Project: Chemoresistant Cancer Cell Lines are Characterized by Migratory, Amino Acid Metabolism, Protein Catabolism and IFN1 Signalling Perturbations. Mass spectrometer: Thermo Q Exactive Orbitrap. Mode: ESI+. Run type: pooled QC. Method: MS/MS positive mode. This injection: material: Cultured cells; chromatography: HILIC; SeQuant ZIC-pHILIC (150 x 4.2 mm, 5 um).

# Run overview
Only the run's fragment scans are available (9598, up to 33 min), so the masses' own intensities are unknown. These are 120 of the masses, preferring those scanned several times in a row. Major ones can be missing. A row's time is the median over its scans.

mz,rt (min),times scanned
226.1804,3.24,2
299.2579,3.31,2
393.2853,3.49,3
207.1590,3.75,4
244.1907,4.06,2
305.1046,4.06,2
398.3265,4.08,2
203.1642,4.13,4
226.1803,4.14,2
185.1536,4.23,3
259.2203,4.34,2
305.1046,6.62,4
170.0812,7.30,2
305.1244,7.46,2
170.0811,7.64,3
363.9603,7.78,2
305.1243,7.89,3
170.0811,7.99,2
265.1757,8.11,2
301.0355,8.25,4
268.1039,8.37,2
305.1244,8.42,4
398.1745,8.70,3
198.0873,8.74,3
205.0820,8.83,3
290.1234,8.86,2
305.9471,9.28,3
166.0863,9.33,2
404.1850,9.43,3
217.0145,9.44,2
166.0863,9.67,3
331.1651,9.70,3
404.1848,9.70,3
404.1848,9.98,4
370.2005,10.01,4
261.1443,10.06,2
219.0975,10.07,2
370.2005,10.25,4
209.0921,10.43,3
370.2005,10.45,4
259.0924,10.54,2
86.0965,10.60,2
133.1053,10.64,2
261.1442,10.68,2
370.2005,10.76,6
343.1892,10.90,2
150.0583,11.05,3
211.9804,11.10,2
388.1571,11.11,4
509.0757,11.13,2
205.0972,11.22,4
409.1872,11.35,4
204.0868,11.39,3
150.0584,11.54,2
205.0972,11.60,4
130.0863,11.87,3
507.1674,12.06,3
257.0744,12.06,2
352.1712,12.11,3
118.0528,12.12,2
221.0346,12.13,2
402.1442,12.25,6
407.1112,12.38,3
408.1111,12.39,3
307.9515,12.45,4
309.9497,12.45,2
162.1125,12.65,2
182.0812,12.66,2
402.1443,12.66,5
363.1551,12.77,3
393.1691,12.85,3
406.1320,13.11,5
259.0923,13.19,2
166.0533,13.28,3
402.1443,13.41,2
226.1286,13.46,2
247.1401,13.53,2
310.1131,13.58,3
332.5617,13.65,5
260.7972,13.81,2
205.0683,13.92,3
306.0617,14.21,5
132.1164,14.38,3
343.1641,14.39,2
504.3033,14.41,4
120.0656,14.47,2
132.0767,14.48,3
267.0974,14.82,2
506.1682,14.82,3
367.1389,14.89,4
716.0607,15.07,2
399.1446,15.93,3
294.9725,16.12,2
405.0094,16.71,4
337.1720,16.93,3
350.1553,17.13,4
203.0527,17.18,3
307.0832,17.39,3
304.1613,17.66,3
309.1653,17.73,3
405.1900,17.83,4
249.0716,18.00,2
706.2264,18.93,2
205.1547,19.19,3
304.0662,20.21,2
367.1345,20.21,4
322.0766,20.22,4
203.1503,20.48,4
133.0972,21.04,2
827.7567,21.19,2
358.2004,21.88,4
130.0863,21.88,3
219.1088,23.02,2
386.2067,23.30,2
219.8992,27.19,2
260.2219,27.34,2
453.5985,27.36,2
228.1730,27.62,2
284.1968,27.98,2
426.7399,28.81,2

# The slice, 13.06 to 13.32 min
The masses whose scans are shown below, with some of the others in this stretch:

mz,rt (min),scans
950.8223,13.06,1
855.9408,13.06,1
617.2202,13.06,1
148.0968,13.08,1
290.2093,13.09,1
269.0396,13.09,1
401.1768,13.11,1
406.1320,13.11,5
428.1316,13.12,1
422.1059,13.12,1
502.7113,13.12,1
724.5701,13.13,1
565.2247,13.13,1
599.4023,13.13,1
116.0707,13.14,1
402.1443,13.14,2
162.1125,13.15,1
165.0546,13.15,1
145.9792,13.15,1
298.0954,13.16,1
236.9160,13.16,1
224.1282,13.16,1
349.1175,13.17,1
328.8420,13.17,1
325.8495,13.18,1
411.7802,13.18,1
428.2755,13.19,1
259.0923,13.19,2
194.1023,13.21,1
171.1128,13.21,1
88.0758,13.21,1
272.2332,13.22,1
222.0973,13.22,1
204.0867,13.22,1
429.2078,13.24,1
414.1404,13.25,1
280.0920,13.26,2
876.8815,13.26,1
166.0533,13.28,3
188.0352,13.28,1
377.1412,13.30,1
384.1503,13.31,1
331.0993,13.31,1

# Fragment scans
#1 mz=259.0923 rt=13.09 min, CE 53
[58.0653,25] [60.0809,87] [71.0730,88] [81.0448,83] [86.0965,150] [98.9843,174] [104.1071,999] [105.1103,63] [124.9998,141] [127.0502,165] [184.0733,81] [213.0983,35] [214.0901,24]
Best ion formula, uncertain: C10H15N2O6+. The call may need more than this one scan. The spectrum may be mixed.

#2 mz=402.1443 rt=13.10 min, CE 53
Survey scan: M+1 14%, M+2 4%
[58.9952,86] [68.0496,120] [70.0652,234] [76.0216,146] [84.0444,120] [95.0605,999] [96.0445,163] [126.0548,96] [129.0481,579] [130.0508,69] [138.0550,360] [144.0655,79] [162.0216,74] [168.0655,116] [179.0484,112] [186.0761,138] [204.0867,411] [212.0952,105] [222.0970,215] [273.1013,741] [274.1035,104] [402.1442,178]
Ranked ion formulas (unconfirmed): C15H24N5O6S+ 0.56. The first would be C15H23N5O6S as [M+H]+. If C15H24N5O6S+: peaks explained: 273.1013 C10H17N4O3S+, 222.0970 C8H16NO6+, 212.0952 C7H18NO4S+, 204.0867 C8H14NO5+, 186.0761 C8H12NO4+, 168.0655 C8H10NO3+, 162.0216 C5H8NO3S+, 144.0655 C6H10NO3+, 138.0550 C7H8NO2+, 129.0481 C5H9N2S+, 126.0548 C6H8NO2+, 96.0445 C5H6NO+, 95.0605 C5H7N2+, 84.0444 C4H6NO+, 76.0216 C2H6NS+, 70.0652 C4H8N+, 68.0496 C4H6N+, 58.9952 C2H3S+. Mass differences fit C5H7NO3 to 273.1013.

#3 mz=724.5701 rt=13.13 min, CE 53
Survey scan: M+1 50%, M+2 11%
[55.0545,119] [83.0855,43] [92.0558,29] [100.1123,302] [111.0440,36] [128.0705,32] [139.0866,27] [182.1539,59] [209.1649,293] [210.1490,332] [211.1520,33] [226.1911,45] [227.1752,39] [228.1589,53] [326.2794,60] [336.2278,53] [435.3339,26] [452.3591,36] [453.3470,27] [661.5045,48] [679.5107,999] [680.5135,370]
Low-mass fragments fit 100.1123 C6H14N+, 55.0545 C4H7+.

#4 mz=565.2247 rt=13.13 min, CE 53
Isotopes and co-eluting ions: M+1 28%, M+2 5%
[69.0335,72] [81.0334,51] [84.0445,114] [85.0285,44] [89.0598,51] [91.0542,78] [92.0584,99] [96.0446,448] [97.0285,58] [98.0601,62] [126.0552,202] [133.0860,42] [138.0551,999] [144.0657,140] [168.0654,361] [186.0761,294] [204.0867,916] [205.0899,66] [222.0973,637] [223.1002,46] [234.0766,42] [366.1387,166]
Ranked ion formulas (unconfirmed): C23H37N2O14+ 0.55. If C23H37N2O14+: fragments: 366.1387 C14H24NO10+, 234.0766 C12H12NO4+, 222.0973 C8H16NO6+, 204.0867 C8H14NO5+, 186.0761 C8H12NO4+, 168.0654 C8H10NO3+, 144.0657 C6H10NO3+, 138.0551 C7H8NO2+, 133.0860 C6H13O3+, 126.0552 C6H8NO2+, 98.0601 C5H8NO+, 97.0285 C5H5O2+, 96.0446 C5H6NO+, 91.0542 C7H7+, 89.0598 C4H9O2+, 85.0285 C4H5O2+, 84.0445 C4H6NO+, 81.0334 C5H5O+, 69.0335 C4H5O+.

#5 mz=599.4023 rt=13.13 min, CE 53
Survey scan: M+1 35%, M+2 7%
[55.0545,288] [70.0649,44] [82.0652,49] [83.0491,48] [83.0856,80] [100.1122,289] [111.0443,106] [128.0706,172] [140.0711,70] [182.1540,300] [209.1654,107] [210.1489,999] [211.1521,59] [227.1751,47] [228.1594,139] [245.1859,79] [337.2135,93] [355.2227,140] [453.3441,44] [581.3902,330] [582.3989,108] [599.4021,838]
Ranked ion formulas (unconfirmed): C30H55N4O8+ 0.23. Low-mass fragments fit 140.0711 C7H10NO2+, 128.0706 C6H10NO2+, 111.0443 C6H7O2+, 100.1122 C6H14N+, 83.0856 C6H11+, 55.0545 C4H7+.

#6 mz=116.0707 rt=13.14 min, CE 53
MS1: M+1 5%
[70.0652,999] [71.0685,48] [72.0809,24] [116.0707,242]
Ion formula C5H10NO2+; adduct and structure open. Class: Carboxylic acids and derivatives. Possibly formed in the source.
Peak assignments:
- 116.0707 = C5H10NO2+ (precursor)
- 70.0652 = C4H8N+ (loss of CH2O2)

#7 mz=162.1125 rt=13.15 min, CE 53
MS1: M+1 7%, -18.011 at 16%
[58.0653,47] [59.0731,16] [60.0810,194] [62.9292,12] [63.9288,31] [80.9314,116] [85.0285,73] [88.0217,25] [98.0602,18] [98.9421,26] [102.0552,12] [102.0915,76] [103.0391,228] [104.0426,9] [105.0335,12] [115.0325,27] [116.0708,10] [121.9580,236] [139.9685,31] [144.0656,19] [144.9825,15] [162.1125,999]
Ion formula C7H16NO3+; adduct and structure open.
Peak assignments:
- 162.1125 = C7H16NO3+ (precursor)
- 116.0708 = C5H10NO2+ (loss of C2H6O)
- 103.0391 = C4H7O3+ (loss of C3H9N)
- 102.0915 = C5H12NO+ (loss of C2H4O2)
- 102.0552 = C4H8NO2+ (loss of C3H8O)
- 98.0602 = C5H8NO+
- 85.0285 = C4H5O2+
- 60.0810 = C3H10N+
- 58.0653 = C3H8N+

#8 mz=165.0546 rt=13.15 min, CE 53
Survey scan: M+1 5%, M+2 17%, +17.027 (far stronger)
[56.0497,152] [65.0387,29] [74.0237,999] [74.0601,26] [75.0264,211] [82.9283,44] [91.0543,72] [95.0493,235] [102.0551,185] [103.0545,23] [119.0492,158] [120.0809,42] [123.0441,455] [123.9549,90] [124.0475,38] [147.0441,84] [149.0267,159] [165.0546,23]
Ion formula C9H9O3+; adduct and structure open. Some main peaks are unassigned, so the spectrum may be mixed.

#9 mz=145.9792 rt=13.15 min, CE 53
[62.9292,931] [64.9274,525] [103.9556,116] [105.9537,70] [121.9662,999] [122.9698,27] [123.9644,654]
Reads as inorganic or metal-containing ion. The spectrum may be mixed.

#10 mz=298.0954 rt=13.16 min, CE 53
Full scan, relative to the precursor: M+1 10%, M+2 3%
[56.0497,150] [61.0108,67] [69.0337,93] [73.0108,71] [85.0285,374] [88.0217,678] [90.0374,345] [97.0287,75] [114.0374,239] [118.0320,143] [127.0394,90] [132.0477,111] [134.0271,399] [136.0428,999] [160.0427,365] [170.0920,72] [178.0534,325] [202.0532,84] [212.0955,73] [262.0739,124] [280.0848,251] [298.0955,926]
Likely formula C10H19NO7S ([M+H]+, ion C10H20NO7S+).
Peak assignments:
- 298.0955 = C10H20NO7S+ (precursor)
- 280.0848 = C10H18NO6S+ (loss of H2O)
- 262.0739 = C10H16NO5S+ (loss of 2 H2O)
- 212.0955 = C7H18NO4S+ (loss of C3H2O3)
- 202.0532 = C8H12NO3S+
- 178.0534 = C6H12NO3S+
- 160.0427 = C6H10NO2S+
- 136.0428 = C4H10NO2S+
- 134.0271 = C4H8NO2S+
- 132.0477 = C5H10NOS+
- 127.0394 = C6H7O3+
- 118.0320 = C4H8NOS+
- 114.0374 = C5H8NS+
- 97.0287 = C5H5O2+
- 90.0374 = C3H8NS+
- 88.0217 = C3H6NS+
- 85.0285 = C4H5O2+
- 73.0108 = C3H5S+
- 69.0337 = C4H5O+
- 61.0108 = C2H5S+
- 56.0497 = C3H6N+
Structure candidates for C10H19NO7S [M+H]+, most likely first:
- NC(CCSC1OC(CO)C(O)C(O)C1O)C(=O)O (in silico) (0.08)
- O=C(O)C(CCS)NC1OC(CO)C(O)C(O)C1O (in silico) (0.07)
- something else (0.85)

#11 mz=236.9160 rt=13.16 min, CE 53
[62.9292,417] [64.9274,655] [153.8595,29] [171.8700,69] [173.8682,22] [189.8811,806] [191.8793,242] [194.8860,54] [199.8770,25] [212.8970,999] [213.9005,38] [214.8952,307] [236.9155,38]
Reads as inorganic or metal-containing ion.

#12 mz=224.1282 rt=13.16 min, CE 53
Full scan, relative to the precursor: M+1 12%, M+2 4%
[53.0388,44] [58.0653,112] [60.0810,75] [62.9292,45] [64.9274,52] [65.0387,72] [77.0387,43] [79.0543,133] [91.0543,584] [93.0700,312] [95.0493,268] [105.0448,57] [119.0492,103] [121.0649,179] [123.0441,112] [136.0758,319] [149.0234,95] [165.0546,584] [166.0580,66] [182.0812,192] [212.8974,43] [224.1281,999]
Best ion formula, uncertain: C12H18NO3+. The call may need more than this one scan.
Peak assignments:
- 224.1281 = C12H18NO3+ (precursor)
- 182.0812 = C9H12NO3+ (loss of C3H6)
- 165.0546 = C9H9O3+ (loss of C3H9N)
- 136.0758 = C8H10NO+ (loss of C4H8O2)
- 123.0441 = C7H7O2+
- 121.0649 = C8H9O+
- 119.0492 = C8H7O+
- 95.0493 = C6H7O+
- 93.0700 = C7H9+
- 91.0543 = C7H7+
- 79.0543 = C6H7+
- 77.0387 = C6H5+
- 65.0387 = C5H5+
- 60.0810 = C3H10N+
- 58.0653 = C3H8N+
- 53.0388 = C4H5+
Structure candidates for C12H18NO3 [M]+, most likely first:
- tyrosine betaine, C[N+](C)(C)C(Cc1ccc(O)cc1)C(=O)O (0.07)
- C[N+](C)(C)CC(OC(=O)O)c1ccccc1 (in silico) (0.03)
- something else (0.90)

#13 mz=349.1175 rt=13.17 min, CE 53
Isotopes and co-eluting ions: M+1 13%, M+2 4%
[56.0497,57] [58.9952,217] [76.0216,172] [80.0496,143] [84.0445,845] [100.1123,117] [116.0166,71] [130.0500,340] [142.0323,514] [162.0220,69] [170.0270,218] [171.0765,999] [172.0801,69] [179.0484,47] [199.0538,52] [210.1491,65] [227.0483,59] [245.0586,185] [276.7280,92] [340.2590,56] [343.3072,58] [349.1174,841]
Likely formula C12H20N4O6S ([M+H]+, ion C12H21N4O6S+). Class: Carboxylic acids and derivatives.
Peak assignments:
- 349.1174 = C12H21N4O6S+ (precursor)
- 245.0586 = C9H13N2O4S+
- 227.0483 = C9H11N2O3S+
- 199.0538 = C8H11N2O2S+
- 179.0484 = C5H11N2O3S+
- 171.0765 = C7H11N2O3+
- 170.0270 = C7H8NO2S+
- 162.0220 = C5H8NO3S+
- 142.0323 = C6H8NOS+
- 130.0500 = C5H8NO3+
- 116.0166 = C4H6NOS+
- 100.1123 = C6H14N+
- 84.0445 = C4H6NO+
- 80.0496 = C5H6N+
- 76.0216 = C2H6NS+
- 58.9952 = C2H3S+
- 56.0497 = C3H6N+

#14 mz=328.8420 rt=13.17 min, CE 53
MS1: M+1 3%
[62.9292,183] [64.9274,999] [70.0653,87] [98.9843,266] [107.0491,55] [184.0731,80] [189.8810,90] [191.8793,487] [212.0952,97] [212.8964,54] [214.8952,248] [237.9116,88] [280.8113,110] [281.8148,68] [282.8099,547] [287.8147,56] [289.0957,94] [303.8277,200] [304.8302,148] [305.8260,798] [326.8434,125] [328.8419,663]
Reads as inorganic or metal-containing ion.

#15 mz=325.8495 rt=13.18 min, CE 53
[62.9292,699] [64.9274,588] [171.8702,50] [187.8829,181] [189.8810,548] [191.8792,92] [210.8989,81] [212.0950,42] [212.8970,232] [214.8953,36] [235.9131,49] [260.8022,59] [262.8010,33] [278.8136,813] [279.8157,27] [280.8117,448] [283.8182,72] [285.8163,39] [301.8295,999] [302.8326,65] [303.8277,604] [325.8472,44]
Reads as inorganic or metal-containing ion.

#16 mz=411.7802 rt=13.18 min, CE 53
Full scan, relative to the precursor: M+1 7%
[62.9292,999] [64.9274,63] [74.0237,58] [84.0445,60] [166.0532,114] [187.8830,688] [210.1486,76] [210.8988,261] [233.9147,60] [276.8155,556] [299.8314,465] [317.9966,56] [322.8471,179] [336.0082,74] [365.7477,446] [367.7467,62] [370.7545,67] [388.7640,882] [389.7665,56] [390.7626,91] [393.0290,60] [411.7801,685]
Reads as inorganic or metal-containing ion.

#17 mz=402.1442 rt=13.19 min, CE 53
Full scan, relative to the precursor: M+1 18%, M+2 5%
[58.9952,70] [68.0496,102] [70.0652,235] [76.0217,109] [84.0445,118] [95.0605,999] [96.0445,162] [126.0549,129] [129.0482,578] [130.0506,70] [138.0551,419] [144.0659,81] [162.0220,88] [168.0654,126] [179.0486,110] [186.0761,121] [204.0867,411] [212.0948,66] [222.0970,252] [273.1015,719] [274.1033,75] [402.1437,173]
Likely formula C15H23N5O6S ([M+H]+, ion C15H24N5O6S+). Class: Carboxylic acids and derivatives. This scan alone may not settle the call.
Peak assignments:
- 402.1437 = C15H24N5O6S+ (precursor)
- 273.1015 = C10H17N4O3S+
- 222.0970 = C8H16NO6+
- 212.0948 = C7H18NO4S+
- 204.0867 = C8H14NO5+
- 186.0761 = C8H12NO4+
- 168.0654 = C8H10NO3+
- 162.0220 = C5H8NO3S+
- 144.0659 = C6H10NO3+
- 138.0551 = C7H8NO2+
- 129.0482 = C5H9N2S+
- 126.0549 = C6H8NO2+
- 96.0445 = C5H6NO+
- 95.0605 = C5H7N2+
- 84.0445 = C4H6NO+
- 76.0217 = C2H6NS+
- 70.0652 = C4H8N+
- 68.0496 = C4H6N+
- 58.9952 = C2H3S+

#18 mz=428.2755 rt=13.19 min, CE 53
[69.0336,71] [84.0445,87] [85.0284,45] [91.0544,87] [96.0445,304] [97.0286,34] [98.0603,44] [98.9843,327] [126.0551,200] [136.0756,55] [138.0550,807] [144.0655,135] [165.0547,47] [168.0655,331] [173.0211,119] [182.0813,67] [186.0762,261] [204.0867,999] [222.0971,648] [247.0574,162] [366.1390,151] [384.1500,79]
Low-mass fragments fit 168.0655 C8H10NO3+, 144.0655 C6H10NO3+, 138.0550 C7H8NO2+, 136.0756 C8H10NO+, 126.0551 C6H8NO2+, 96.0445 C5H6NO+, 91.0544 C7H7+, 84.0445 C4H6NO+, 69.0336 C4H5O+. The spectrum may be mixed.

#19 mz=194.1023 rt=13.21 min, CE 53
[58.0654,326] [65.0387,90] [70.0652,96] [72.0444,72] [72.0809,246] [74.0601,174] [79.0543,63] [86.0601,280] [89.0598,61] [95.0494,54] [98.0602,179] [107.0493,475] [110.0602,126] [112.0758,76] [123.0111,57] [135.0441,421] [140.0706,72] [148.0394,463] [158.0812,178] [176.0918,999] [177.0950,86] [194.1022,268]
Likely formula C7H15NO5 ([M+H]+, ion C7H16NO5+). Class: Organooxygen compounds.
Peak assignments:
- 194.1022 = C7H16NO5+ (precursor)
- 176.0918 = C7H14NO4+ (loss of H2O)
- 158.0812 = C7H12NO3+ (loss of 2 H2O)
- 140.0706 = C7H10NO2+ (loss of 3 H2O)
- 112.0758 = C6H10NO+
- 110.0602 = C6H8NO+
- 98.0602 = C5H8NO+
- 95.0494 = C6H7O+
- 89.0598 = C4H9O2+
- 86.0601 = C4H8NO+
- 79.0543 = C6H7+
- 74.0601 = C3H8NO+
- 72.0809 = C4H10N+
- 72.0444 = C3H6NO+
- 70.0652 = C4H8N+
- 65.0387 = C5H5+
- 58.0654 = C3H8N+

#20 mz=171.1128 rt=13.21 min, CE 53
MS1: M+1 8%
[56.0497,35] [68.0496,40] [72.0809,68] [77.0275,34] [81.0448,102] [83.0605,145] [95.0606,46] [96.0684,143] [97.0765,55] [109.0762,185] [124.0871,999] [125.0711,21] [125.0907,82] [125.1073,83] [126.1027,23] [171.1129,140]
Ion formula C8H15N2O2+; adduct and structure open.

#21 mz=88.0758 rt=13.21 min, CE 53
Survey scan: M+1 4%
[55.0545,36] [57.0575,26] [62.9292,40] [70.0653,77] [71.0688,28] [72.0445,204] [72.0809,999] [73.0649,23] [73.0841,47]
Ion formula C4H10NO+; adduct and structure open.

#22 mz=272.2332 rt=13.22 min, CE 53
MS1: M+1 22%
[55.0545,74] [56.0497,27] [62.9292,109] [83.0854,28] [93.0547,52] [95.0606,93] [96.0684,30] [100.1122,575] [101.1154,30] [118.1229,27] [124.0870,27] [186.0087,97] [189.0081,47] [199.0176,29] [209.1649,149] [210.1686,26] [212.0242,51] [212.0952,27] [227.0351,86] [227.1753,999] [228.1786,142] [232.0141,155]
Ranked ion formulas (unconfirmed): C14H30N3O2+ 0.40. Mass differences fit C2H7N to 227.1753. Low-mass fragments fit 100.1122 C6H14N+, 55.0545 C4H7+.

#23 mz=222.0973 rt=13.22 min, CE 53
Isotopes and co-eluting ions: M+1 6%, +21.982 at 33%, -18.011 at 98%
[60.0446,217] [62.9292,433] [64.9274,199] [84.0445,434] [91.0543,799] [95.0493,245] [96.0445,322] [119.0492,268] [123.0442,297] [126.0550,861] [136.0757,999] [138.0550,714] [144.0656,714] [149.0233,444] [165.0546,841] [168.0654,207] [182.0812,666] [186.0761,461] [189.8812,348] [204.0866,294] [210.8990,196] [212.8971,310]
Ion formula C8H16NO6+; adduct and structure open. Class: Organooxygen compounds.
Peak assignments:
- 204.0866 = C8H14NO5+ (loss of H2O)
- 186.0761 = C8H12NO4+ (loss of 2 H2O)
- 168.0654 = C8H10NO3+ (loss of 3 H2O)
- 144.0656 = C6H10NO3+ (loss of C2H6O3)
- 138.0550 = C7H8NO2+
- 126.0550 = C6H8NO2+
- 123.0442 = C7H7O2+
- 96.0445 = C5H6NO+
- 95.0493 = C6H7O+
- 91.0543 = C7H7+
- 84.0445 = C4H6NO+
- 60.0446 = C2H6NO+
Structure candidates for C8H15NO6 [M+H]+, most likely first:
- N-Acetyl-D-Mannosamine, CC(=O)NC(C=O)C(O)C(O)C(O)CO (0.25)
- N-acetylglucosamine, CC(=O)NC1C(O)OC(CO)C(O)C1O (0.13)
- something else (0.62)

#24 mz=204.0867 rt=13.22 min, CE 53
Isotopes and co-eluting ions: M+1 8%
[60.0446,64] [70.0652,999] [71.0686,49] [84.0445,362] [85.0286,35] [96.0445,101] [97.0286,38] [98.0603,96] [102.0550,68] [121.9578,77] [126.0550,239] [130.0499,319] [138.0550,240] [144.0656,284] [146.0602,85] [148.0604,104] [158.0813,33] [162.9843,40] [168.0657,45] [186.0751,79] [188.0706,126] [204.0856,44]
Likely formula C8H13NO5 ([M+H]+, ion C8H14NO5+).
Peak assignments:
- 204.0856 = C8H14NO5+ (precursor)
- 168.0657 = C8H10NO3+ (loss of 2 H2O)
- 148.0604 = C5H10NO4+ (loss of C3H4O)
- 144.0656 = C6H10NO3+ (loss of C2H4O2)
- 138.0550 = C7H8NO2+
- 130.0499 = C5H8NO3+ (loss of C3H6O2)
- 126.0550 = C6H8NO2+ (loss of C2H6O3)
- 102.0550 = C4H8NO2+
- 98.0603 = C5H8NO+
- 96.0445 = C5H6NO+
- 84.0445 = C4H6NO+
- 70.0652 = C4H8N+
- 60.0446 = C2H6NO+
Structure candidates for C8H13NO5 [M+H]+, most likely first:
- 2-(propanoylamino)pentanedioic acid, CCC(=O)NC(CCC(=O)O)C(=O)O (0.10)
- CC(=O)NC1C2OCC(O2)C(O)C1O (0.05)
- N2-Acetyl-aminoadipate, CC(=O)NC(CCCC(=O)O)C(=O)O (0.04)
- something else (0.81)

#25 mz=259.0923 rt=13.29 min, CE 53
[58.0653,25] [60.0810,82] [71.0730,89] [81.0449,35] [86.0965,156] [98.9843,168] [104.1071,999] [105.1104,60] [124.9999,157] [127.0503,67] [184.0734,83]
Best ion formula, uncertain: C10H15N2O6+. The call may need more than this one scan. The spectrum may be mixed.

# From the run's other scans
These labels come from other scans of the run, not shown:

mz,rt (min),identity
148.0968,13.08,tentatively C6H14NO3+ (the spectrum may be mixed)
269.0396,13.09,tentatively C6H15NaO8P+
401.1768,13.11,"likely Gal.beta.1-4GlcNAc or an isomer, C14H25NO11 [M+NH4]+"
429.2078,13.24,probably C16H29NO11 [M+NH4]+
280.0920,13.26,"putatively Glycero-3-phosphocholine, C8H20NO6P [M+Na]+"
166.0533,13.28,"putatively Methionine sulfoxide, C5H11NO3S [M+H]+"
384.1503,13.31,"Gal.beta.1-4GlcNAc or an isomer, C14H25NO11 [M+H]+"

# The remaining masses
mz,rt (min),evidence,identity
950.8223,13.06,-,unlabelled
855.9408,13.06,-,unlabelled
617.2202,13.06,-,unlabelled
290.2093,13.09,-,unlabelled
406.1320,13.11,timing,probably [M+Na]+ of the molecule that gives 401.1768 (likely Gal.beta.1-4GlcNAc or an isomer)
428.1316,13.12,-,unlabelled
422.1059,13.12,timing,probably [M+K]+ of the molecule that gives 401.1768 (likely Gal.beta.1-4GlcNAc or an isomer)
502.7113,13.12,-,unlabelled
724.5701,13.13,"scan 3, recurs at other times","unlabelled (perhaps background, or a peak's tail)"
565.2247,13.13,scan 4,unlabelled
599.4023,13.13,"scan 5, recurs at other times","unlabelled (perhaps background, or a peak's tail)"
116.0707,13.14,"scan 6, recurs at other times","C5H10NO2+ (perhaps background, or a peak's tail)"
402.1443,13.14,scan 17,probably C15H23N5O6S [M+H]+
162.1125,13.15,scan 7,C7H16NO3+
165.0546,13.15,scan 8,probably C9H9O3+ (the spectrum may be mixed)
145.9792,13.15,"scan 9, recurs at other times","probably an inorganic or metal-containing ion (perhaps background, or a peak's tail)"
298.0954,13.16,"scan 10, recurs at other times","probably C10H19NO7S [M+H]+ (perhaps background, or a peak's tail)"
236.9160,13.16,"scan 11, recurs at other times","probably an inorganic or metal-containing ion (perhaps background, or a peak's tail)"
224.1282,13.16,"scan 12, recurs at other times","tentatively C12H18NO3+ (perhaps background, or a peak's tail)"
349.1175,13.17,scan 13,probably C12H20N4O6S [M+H]+
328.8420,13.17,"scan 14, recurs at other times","probably an inorganic or metal-containing ion (perhaps background, or a peak's tail)"
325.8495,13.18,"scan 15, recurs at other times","probably an inorganic or metal-containing ion (perhaps background, or a peak's tail)"
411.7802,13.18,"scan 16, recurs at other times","probably an inorganic or metal-containing ion (perhaps background, or a peak's tail)"
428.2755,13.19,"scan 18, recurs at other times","unlabelled (perhaps background, or a peak's tail)"
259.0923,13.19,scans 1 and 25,tentatively C10H15N2O6+ (the spectrum may be mixed)
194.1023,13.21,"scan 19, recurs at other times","probably C7H15NO5 [M+H]+ (perhaps background, or a peak's tail)"
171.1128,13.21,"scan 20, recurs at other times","probably C8H15N2O2+ (perhaps background, or a peak's tail)"
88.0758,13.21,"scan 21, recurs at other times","probably C4H10NO+ (perhaps background, or a peak's tail)"
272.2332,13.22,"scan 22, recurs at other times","unlabelled (perhaps background, or a peak's tail)"
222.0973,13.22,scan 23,C8H16NO6+
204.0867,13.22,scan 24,probably C8H13NO5 [M+H]+
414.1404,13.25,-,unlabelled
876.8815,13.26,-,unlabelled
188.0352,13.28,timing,probably [M+Na]+ of the molecule that gives 166.0533 (putatively Methionine sulfoxide)
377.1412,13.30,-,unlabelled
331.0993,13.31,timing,probably [2M+H]+ of the molecule that gives 166.0533 (putatively Methionine sulfoxide)

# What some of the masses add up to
- At 13.11 min, 3 masses probably come from one molecule, likely Gal.beta.1-4GlcNAc or an isomer (C14H25NO11): 401.1768 [M+NH4]+, 406.1320 [M+Na]+ and 422.1059 [M+K]+.
- At 13.28 min, 3 masses probably come from one molecule, putatively Methionine sulfoxide (C5H11NO3S): 166.0533 [M+H]+, 188.0352 [M+Na]+ and 331.0993 [2M+H]+.